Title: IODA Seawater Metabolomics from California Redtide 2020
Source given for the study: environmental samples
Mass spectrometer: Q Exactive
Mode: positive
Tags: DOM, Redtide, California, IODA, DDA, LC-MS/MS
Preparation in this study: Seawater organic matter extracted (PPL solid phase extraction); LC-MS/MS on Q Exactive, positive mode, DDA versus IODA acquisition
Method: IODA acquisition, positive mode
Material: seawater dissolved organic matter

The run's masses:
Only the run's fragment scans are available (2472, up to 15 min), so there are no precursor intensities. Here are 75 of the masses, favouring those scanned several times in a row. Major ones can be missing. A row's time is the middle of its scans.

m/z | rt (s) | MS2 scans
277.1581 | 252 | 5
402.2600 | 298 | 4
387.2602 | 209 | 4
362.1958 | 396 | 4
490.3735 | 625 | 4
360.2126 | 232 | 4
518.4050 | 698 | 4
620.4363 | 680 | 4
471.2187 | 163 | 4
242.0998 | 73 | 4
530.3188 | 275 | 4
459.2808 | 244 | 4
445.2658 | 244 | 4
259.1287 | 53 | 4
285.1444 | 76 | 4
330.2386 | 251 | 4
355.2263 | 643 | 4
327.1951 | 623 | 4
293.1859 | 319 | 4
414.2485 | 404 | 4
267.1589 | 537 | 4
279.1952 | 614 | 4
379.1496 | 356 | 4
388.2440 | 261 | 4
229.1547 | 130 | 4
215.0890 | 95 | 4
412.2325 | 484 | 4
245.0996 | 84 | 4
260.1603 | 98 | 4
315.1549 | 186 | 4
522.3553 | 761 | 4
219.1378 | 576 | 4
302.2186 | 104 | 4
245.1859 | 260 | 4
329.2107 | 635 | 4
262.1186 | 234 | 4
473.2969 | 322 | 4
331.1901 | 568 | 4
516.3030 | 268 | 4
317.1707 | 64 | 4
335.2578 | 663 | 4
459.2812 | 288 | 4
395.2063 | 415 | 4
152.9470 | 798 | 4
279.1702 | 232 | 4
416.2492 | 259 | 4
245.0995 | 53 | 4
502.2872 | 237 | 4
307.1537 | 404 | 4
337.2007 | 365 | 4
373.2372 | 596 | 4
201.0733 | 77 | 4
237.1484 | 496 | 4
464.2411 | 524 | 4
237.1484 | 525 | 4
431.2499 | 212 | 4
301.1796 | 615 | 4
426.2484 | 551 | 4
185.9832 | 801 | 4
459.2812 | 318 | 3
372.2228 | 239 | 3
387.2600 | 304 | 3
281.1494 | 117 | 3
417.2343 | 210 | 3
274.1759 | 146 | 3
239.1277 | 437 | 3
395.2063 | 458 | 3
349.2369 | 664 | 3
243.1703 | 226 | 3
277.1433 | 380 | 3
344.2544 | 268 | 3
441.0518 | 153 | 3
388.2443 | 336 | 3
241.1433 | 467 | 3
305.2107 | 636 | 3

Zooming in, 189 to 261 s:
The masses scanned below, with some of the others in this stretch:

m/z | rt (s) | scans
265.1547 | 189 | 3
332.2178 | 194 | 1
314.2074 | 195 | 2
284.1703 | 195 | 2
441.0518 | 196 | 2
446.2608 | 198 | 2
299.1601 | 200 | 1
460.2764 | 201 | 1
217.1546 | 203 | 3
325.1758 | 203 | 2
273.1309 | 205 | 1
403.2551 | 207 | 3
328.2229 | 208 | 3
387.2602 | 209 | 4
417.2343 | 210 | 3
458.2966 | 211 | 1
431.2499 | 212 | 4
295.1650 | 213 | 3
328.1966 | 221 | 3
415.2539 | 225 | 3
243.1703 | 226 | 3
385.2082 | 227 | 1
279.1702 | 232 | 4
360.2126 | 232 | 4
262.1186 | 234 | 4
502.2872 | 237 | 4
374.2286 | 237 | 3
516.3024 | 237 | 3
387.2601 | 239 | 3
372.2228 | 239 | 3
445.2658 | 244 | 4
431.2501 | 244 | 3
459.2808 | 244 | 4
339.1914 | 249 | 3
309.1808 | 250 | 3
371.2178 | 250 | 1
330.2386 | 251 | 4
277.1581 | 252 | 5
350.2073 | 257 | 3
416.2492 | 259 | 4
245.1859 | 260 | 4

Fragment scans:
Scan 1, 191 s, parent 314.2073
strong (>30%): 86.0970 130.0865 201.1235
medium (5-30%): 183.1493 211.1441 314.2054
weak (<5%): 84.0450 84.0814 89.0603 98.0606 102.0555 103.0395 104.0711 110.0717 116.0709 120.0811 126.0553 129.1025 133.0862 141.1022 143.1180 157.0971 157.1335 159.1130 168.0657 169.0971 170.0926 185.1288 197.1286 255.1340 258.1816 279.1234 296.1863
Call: C15H28N3O4+; most likely C15H27N3O4 as [M+H]+. No structure assigned.
Peak assignments:
  86.0970: C5H12N+
  130.0865: C6H12NO2+
  183.1493: C10H19N2O+
  201.1235: C9H17N2O3+
  211.1441: C11H19N2O2+
  314.2054: C15H28N3O4+ (precursor)

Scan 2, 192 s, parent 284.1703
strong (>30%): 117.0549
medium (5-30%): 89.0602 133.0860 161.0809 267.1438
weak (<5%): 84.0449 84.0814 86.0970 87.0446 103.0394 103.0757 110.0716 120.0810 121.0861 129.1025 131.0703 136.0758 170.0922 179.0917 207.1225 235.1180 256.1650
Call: [M+NH4]+ of C11H22O7; best candidate, uncertain: COC(=O)COCCOCCOCCOCCO.
Peak assignments:
  89.0602: C4H9O2+
  117.0549: C5H9O3+
  267.1438: C11H23O7+ loss of NH3
Ranked candidates for C11H22O7 [M+NH4]+:
  COC(=O)COCCOCCOCCOCCO 69%
  something else 31%

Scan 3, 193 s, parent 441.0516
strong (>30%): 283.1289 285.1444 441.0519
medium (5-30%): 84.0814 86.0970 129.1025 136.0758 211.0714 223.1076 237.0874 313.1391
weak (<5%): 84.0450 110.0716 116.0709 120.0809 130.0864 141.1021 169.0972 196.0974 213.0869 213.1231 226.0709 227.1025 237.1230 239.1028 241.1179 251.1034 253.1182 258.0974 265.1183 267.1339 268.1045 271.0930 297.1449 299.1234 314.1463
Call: Fragments with one fitting formula: 136.0758 C8H10NO+, 129.1025 C6H13N2O+, 120.0809 C8H10N+, 116.0709 C5H10NO2+, 110.0716 C5H8N3+.

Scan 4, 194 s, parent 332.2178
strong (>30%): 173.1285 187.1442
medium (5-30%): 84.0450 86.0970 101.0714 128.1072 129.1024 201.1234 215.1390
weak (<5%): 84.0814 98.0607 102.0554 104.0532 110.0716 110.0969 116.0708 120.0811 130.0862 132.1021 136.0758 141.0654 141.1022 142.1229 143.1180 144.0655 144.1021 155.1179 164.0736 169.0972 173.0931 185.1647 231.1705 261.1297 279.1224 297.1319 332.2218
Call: C15H30N3O5+; most likely C15H29N3O5 as [M+H]+. No structure assigned.
Peak assignments:
  84.0450: C4H6NO+
  84.0814: C5H10N+
  86.0970: C5H12N+
  101.0714: C4H9N2O+
  120.0811: C8H10N+
  128.1072: C7H14NO+
  129.1024: C6H13N2O+
  173.1285: C8H17N2O2+
  187.1442: C9H19N2O2+
  201.1234: C9H17N2O3+
  215.1390: C10H19N2O3+
  332.2218: C15H30N3O5+ (precursor)
Ranked candidates for C15H29N3O5 [M+H]+:
  Thr-Val-Leu, CC(C)CC(NC(=O)C(NC(=O)C(N)C(C)O)C(C)C)C(=O)O 20%
  Thr-Val-Ile, CCC(C)C(NC(=O)C(NC(=O)C(N)C(C)O)C(C)C)C(=O)O 14%
  something else 66%

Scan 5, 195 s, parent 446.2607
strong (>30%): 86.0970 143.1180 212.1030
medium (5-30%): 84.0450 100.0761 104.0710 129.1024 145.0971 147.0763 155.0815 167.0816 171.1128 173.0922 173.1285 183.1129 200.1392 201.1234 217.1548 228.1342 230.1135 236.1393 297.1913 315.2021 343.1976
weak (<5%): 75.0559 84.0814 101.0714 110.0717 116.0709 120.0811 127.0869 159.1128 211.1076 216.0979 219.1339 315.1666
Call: Best ion formula, uncertain: C19H36N5O7+. This spectrum alone may not be enough to confirm it.
Peak assignments:
  75.0559: C2H7N2O+
  84.0450: C4H6NO+
  84.0814: C5H10N+
  86.0970: C5H12N+
  100.0761: C5H10NO+
  104.0710: C4H10NO2+
  116.0709: C5H10NO2+
  129.1024: C6H13N2O+
  143.1180: C7H15N2O+
  147.0763: C5H11N2O3+
  155.0815: C7H11N2O2+
  167.0816: C8H11N2O2+
  171.1128: C8H15N2O2+
  173.0922: C7H13N2O3+
  173.1285: C8H17N2O2+
  183.1129: C9H15N2O2+
  200.1392: C9H18N3O2+
  201.1234: C9H17N2O3+
  212.1030: C9H14N3O3+
  216.0979: C8H14N3O4+
  217.1548: C10H21N2O3+
  219.1339: C9H19N2O4+
  228.1342: C10H18N3O3+
  230.1135: C9H16N3O4+
  236.1393: C12H18N3O2+
  315.1666: C13H23N4O5+
  315.2021: C14H27N4O4+
  343.1976: C15H27N4O5+

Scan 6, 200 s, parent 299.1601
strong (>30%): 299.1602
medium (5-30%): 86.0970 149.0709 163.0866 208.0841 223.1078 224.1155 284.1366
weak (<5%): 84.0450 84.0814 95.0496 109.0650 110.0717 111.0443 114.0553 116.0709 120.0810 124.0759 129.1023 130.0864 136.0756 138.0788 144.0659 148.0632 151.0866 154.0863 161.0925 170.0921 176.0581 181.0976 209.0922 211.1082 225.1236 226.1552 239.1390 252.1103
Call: Fragments with one fitting formula: 154.0863 C8H12NO2+, 129.1023 C6H13N2O+, 124.0759 C7H10NO+, 120.0810 C8H10N+, 116.0709 C5H10NO2+, 114.0553 C5H8NO2+, 110.0717 C5H8N3+. Commonly read as 110.0717 (histidine immonium), though other structures fit. Candidate ion formulas, none certain: C14H23N2O5+, score 0.40.

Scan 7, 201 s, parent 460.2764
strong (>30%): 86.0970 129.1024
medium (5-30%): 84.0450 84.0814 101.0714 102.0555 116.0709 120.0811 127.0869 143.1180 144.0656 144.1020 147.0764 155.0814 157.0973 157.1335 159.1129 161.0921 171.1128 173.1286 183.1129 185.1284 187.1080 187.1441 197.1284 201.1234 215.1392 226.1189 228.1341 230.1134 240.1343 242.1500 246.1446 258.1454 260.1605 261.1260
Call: C20H38N5O7+; most likely C20H37N5O7 as [M+H]+. No structure assigned.
Peak assignments:
  84.0450: C4H6NO+
  84.0814: C5H10N+
  86.0970: C5H12N+
  101.0714: C4H9N2O+
  102.0555: C4H8NO2+
  116.0709: C5H10NO2+
  120.0811: C8H10N+
  127.0869: C6H11N2O+
  129.1024: C6H13N2O+
  143.1180: C7H15N2O+
  144.0656: C6H10NO3+
  144.1020: C7H14NO2+
  147.0764: C5H11N2O3+
  155.0814: C7H11N2O2+
  157.0973: C7H13N2O2+
  157.1335: C8H17N2O+
  159.1129: C7H15N2O2+
  161.0921: C6H13N2O3+
  171.1128: C8H15N2O2+
  173.1286: C8H17N2O2+
  183.1129: C9H15N2O2+
  185.1284: C9H17N2O2+
  187.1080: C8H15N2O3+
  187.1441: C9H19N2O2+
  197.1284: C10H17N2O2+
  201.1234: C9H17N2O3+
  215.1392: C10H19N2O3+
  226.1189: C10H16N3O3+
  228.1341: C10H18N3O3+
  230.1134: C9H16N3O4+
  240.1343: C11H18N3O3+
  242.1500: C11H20N3O3+
  246.1446: C10H20N3O4+
  258.1454: C11H20N3O4+
  260.1605: C11H22N3O4+

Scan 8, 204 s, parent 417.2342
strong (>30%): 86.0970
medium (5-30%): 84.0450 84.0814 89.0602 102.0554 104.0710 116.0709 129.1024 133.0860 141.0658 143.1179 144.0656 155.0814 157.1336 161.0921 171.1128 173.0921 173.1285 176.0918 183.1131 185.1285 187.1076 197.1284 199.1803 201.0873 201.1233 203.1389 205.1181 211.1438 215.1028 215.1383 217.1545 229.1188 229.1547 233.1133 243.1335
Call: C18H33N4O7+; most likely C18H32N4O7 as [M+H]+. No structure assigned.
Peak assignments:
  84.0450: C4H6NO+
  84.0814: C5H10N+
  86.0970: C5H12N+
  89.0602: C4H9O2+
  102.0554: C4H8NO2+
  104.0710: C4H10NO2+
  116.0709: C5H10NO2+
  129.1024: C6H13N2O+
  141.0658: C6H9N2O2+
  143.1179: C7H15N2O+
  144.0656: C6H10NO3+
  155.0814: C7H11N2O2+
  157.1336: C8H17N2O+
  161.0921: C6H13N2O3+
  171.1128: C8H15N2O2+
  173.0921: C7H13N2O3+
  173.1285: C8H17N2O2+
  176.0918: C7H14NO4+
  183.1131: C9H15N2O2+
  185.1285: C9H17N2O2+
  187.1076: C8H15N2O3+
  197.1284: C10H17N2O2+
  199.1803: C11H23N2O+
  201.0873: C8H13N2O4+
  201.1233: C9H17N2O3+
  203.1389: C9H19N2O3+
  205.1181: C8H17N2O4+
  211.1438: C11H19N2O2+
  215.1028: C9H15N2O4+
  215.1383: C10H19N2O3+
  217.1545: C10H21N2O3+
  229.1188: C10H17N2O4+
  229.1547: C11H21N2O3+
  233.1133: C9H17N2O5+
  243.1335: C11H19N2O4+

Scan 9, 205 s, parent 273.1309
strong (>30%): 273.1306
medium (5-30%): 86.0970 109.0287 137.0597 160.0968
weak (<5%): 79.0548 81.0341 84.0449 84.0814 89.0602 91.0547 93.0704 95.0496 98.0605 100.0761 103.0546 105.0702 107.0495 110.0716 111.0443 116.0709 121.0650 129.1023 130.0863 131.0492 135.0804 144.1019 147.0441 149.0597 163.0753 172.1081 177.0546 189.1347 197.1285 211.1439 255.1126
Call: Fragments with one fitting formula: 172.1081 C7H14N3O2+, 144.1019 C7H14NO2+, 130.0863 C6H12NO2+, 129.1023 C6H13N2O+, 121.0650 C8H9O+, 116.0709 C5H10NO2+, 110.0716 C5H8N3+, 107.0495 C7H7O+, 105.0702 C8H9+, 103.0546 C8H7+, 100.0761 C5H10NO+, 98.0605 C5H8NO+, 95.0496 C6H7O+, 93.0704 C7H9+, 91.0547 C7H7+.

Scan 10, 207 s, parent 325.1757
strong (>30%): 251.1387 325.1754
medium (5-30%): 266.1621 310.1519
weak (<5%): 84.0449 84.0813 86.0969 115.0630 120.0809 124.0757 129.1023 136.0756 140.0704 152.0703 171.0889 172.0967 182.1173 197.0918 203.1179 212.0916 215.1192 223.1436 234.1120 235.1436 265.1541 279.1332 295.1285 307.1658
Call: C16H25N2O5+; most likely C16H24N2O5 as [M+H]+. No structure assigned. This scan alone may not settle the call.
Peak assignments:
  86.0969: C5H12N+
  182.1173: C10H16NO2+
  197.0918: C9H13N2O3+
  251.1387: C13H19N2O3+ loss of C3H6O2
  266.1621: C14H22N2O3+•
  295.1285: C14H19N2O5+ loss of C2H6
  310.1519: C15H22N2O5+•
  325.1754: C16H25N2O5+ (precursor)
Ranked candidates for C16H24N2O5 [M+H]+:
  COC1=C(NC2=CCCCC2)CC(O)(CO)CC1=NCC(=O)O (in silico) 12%
  something else 88%

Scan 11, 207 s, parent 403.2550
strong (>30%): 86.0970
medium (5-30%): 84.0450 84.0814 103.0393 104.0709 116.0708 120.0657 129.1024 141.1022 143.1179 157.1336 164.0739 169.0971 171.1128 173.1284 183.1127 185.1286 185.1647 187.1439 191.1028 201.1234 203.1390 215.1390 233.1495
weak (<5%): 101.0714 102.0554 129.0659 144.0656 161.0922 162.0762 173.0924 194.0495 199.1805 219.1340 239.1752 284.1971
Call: Best ion formula, uncertain: C18H35N4O6+.
Peak assignments:
  84.0450: C4H6NO+
  84.0814: C5H10N+
  86.0970: C5H12N+
  101.0714: C4H9N2O+
  102.0554: C4H8NO2+
  103.0393: C4H7O3+
  104.0709: C4H10NO2+
  116.0708: C5H10NO2+
  120.0657: C4H10NO3+
  129.0659: C5H9N2O2+
  129.1024: C6H13N2O+
  141.1022: C7H13N2O+
  143.1179: C7H15N2O+
  144.0656: C6H10NO3+
  157.1336: C8H17N2O+
  169.0971: C8H13N2O2+
  171.1128: C8H15N2O2+
  173.0924: C7H13N2O3+
  173.1284: C8H17N2O2+
  183.1127: C9H15N2O2+
  185.1286: C9H17N2O2+
  185.1647: C10H21N2O+
  187.1439: C9H19N2O2+
  191.1028: C7H15N2O4+
  201.1234: C9H17N2O3+
  203.1390: C9H19N2O3+
  215.1390: C10H19N2O3+
  219.1340: C9H19N2O4+
  233.1495: C10H21N2O4+

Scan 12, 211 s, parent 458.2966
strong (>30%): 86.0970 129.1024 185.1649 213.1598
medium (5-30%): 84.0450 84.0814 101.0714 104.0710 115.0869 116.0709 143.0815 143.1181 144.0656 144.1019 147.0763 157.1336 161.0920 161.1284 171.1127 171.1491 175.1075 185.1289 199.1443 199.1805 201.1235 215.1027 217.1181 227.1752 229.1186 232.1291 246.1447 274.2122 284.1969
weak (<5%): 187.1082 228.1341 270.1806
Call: Best ion formula, uncertain: C21H40N5O6+.
Peak assignments:
  84.0450: C4H6NO+
  84.0814: C5H10N+
  86.0970: C5H12N+
  101.0714: C4H9N2O+
  104.0710: C4H10NO2+
  115.0869: C5H11N2O+
  116.0709: C5H10NO2+
  129.1024: C6H13N2O+
  143.0815: C6H11N2O2+
  143.1181: C7H15N2O+
  144.0656: C6H10NO3+
  144.1019: C7H14NO2+
  147.0763: C5H11N2O3+
  157.1336: C8H17N2O+
  161.0920: C6H13N2O3+
  161.1284: C7H17N2O2+
  171.1127: C8H15N2O2+
  171.1491: C9H19N2O+
  175.1075: C7H15N2O3+
  185.1289: C9H17N2O2+
  185.1649: C10H21N2O+
  187.1082: C8H15N2O3+
  199.1443: C10H19N2O2+
  199.1805: C11H23N2O+
  201.1235: C9H17N2O3+
  213.1598: C11H21N2O2+
  215.1027: C9H15N2O4+
  217.1181: C9H17N2O4+
  227.1752: C12H23N2O2+
  228.1341: C10H18N3O3+
  229.1186: C10H17N2O4+
  232.1291: C9H18N3O4+
  246.1447: C10H20N3O4+
  270.1806: C13H24N3O3+
  274.2122: C13H28N3O3+
  284.1969: C14H26N3O3+

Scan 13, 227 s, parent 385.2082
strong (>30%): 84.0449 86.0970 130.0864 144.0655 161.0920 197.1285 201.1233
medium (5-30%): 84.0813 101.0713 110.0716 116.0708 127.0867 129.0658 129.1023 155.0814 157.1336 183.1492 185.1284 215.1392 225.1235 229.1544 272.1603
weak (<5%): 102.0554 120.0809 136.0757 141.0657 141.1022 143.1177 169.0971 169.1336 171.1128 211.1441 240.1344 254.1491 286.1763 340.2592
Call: Best ion formula, uncertain: C17H29N4O6+.
Peak assignments:
  84.0449: C4H6NO+
  84.0813: C5H10N+
  86.0970: C5H12N+
  101.0713: C4H9N2O+
  110.0716: C5H8N3+
  116.0708: C5H10NO2+
  127.0867: C6H11N2O+
  129.0658: C5H9N2O2+
  129.1023: C6H13N2O+
  130.0864: C6H12NO2+
  144.0655: C6H10NO3+
  155.0814: C7H11N2O2+
  157.1336: C8H17N2O+
  161.0920: C6H13N2O3+
  169.0971: C8H13N2O2+
  171.1128: C8H15N2O2+
  183.1492: C10H19N2O+
  185.1284: C9H17N2O2+
  197.1285: C10H17N2O2+
  201.1233: C9H17N2O3+
  211.1441: C11H19N2O2+
  215.1392: C10H19N2O3+
  225.1235: C11H17N2O3+
  229.1544: C11H21N2O3+
  272.1603: C12H22N3O4+
  286.1763: C13H24N3O4+ loss of C4H5NO2

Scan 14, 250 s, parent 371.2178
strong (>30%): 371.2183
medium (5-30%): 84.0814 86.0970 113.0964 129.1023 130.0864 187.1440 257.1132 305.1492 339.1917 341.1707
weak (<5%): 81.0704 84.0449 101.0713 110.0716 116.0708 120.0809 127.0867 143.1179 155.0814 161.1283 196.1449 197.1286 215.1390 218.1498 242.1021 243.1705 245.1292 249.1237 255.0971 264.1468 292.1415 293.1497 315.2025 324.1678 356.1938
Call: Neutral losses: CH4O to 339.1917. Fragments with one fitting formula: 161.1283 C7H17N2O2+, 155.0814 C7H11N2O2+, 143.1179 C7H15N2O+, 130.0864 C6H12NO2+, 129.1023 C6H13N2O+, 127.0867 C6H11N2O+, 120.0809 C8H10N+, 116.0708 C5H10NO2+, 113.0964 C7H13O+, 110.0716 C5H8N3+, 101.0713 C4H9N2O+. Commonly read as 120.0809 (phenylalanine immonium), though other structures fit.

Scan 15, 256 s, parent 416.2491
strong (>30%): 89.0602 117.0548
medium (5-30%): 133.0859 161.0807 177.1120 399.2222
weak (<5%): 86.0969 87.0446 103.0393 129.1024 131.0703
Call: [M+NH4]+ of C17H34O10; a weak lead is COC(=O)COCCOCCOCCOCCOCCOCCOCCO or something close to it.
Peak assignments:
  89.0602: C4H9O2+
  117.0548: C5H9O3+
  161.0807: C7H13O4+
  177.1120: C8H17O4+
  399.2222: C17H35O10+ loss of NH3
Ranked candidates for C17H34O10 [M+NH4]+:
  COC(=O)COCCOCCOCCOCCOCCOCCOCCO 38%
  something else 62%

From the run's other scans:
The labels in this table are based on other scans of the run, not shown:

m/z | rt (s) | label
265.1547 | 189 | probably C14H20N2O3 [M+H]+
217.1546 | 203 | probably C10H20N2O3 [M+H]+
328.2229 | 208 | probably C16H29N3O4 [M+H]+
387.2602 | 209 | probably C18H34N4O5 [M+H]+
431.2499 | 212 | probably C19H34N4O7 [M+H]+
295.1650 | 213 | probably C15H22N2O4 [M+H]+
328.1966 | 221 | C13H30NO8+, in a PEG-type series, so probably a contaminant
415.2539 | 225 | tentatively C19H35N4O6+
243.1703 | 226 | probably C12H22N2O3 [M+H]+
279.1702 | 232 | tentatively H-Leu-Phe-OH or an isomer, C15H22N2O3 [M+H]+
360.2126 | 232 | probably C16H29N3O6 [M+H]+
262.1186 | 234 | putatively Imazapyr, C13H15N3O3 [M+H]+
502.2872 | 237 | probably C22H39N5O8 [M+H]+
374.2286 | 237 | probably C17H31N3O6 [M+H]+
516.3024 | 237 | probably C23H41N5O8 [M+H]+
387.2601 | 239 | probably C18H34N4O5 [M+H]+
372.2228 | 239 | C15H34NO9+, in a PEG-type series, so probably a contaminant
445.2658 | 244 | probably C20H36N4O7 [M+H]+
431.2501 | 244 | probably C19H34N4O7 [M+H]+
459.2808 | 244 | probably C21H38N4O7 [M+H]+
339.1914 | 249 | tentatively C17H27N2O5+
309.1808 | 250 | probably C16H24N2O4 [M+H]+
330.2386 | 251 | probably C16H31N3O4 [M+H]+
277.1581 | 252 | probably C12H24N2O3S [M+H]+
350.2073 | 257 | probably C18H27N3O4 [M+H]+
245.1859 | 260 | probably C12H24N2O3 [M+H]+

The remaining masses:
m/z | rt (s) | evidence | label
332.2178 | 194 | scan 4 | probably C15H29N3O5 [M+H]+
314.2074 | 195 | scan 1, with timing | probably [M+H-H2O]+ of the molecule that gives 332.2178 (C15H29N3O5)
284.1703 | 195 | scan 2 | tentatively COC(=O)COCCOCCOCCOCCO, C11H22O7 [M+NH4]+, usually a lab contaminant
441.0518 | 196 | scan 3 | unassigned
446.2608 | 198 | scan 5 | tentatively C19H36N5O7+
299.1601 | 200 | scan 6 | unassigned
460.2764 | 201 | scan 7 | probably C20H37N5O7 [M+H]+
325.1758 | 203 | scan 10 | probably C16H24N2O5 [M+H]+
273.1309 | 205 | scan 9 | unassigned
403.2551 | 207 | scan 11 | tentatively C18H35N4O6+
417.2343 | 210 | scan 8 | probably C18H32N4O7 [M+H]+
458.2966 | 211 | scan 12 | tentatively C21H40N5O6+
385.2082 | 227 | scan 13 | tentatively C17H29N4O6+
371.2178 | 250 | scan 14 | unassigned
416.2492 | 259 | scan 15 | tentatively COC(=O)COCCOCCOCCOCCOCCOCCOCCO or an isomer, C17H34O10 [M+NH4]+, usually a lab contaminant

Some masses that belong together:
- At 194 s, 2 masses probably come from one molecule, C15H29N3O5: 332.2178 [M+H]+ and 314.2074 [M+H-H2O]+.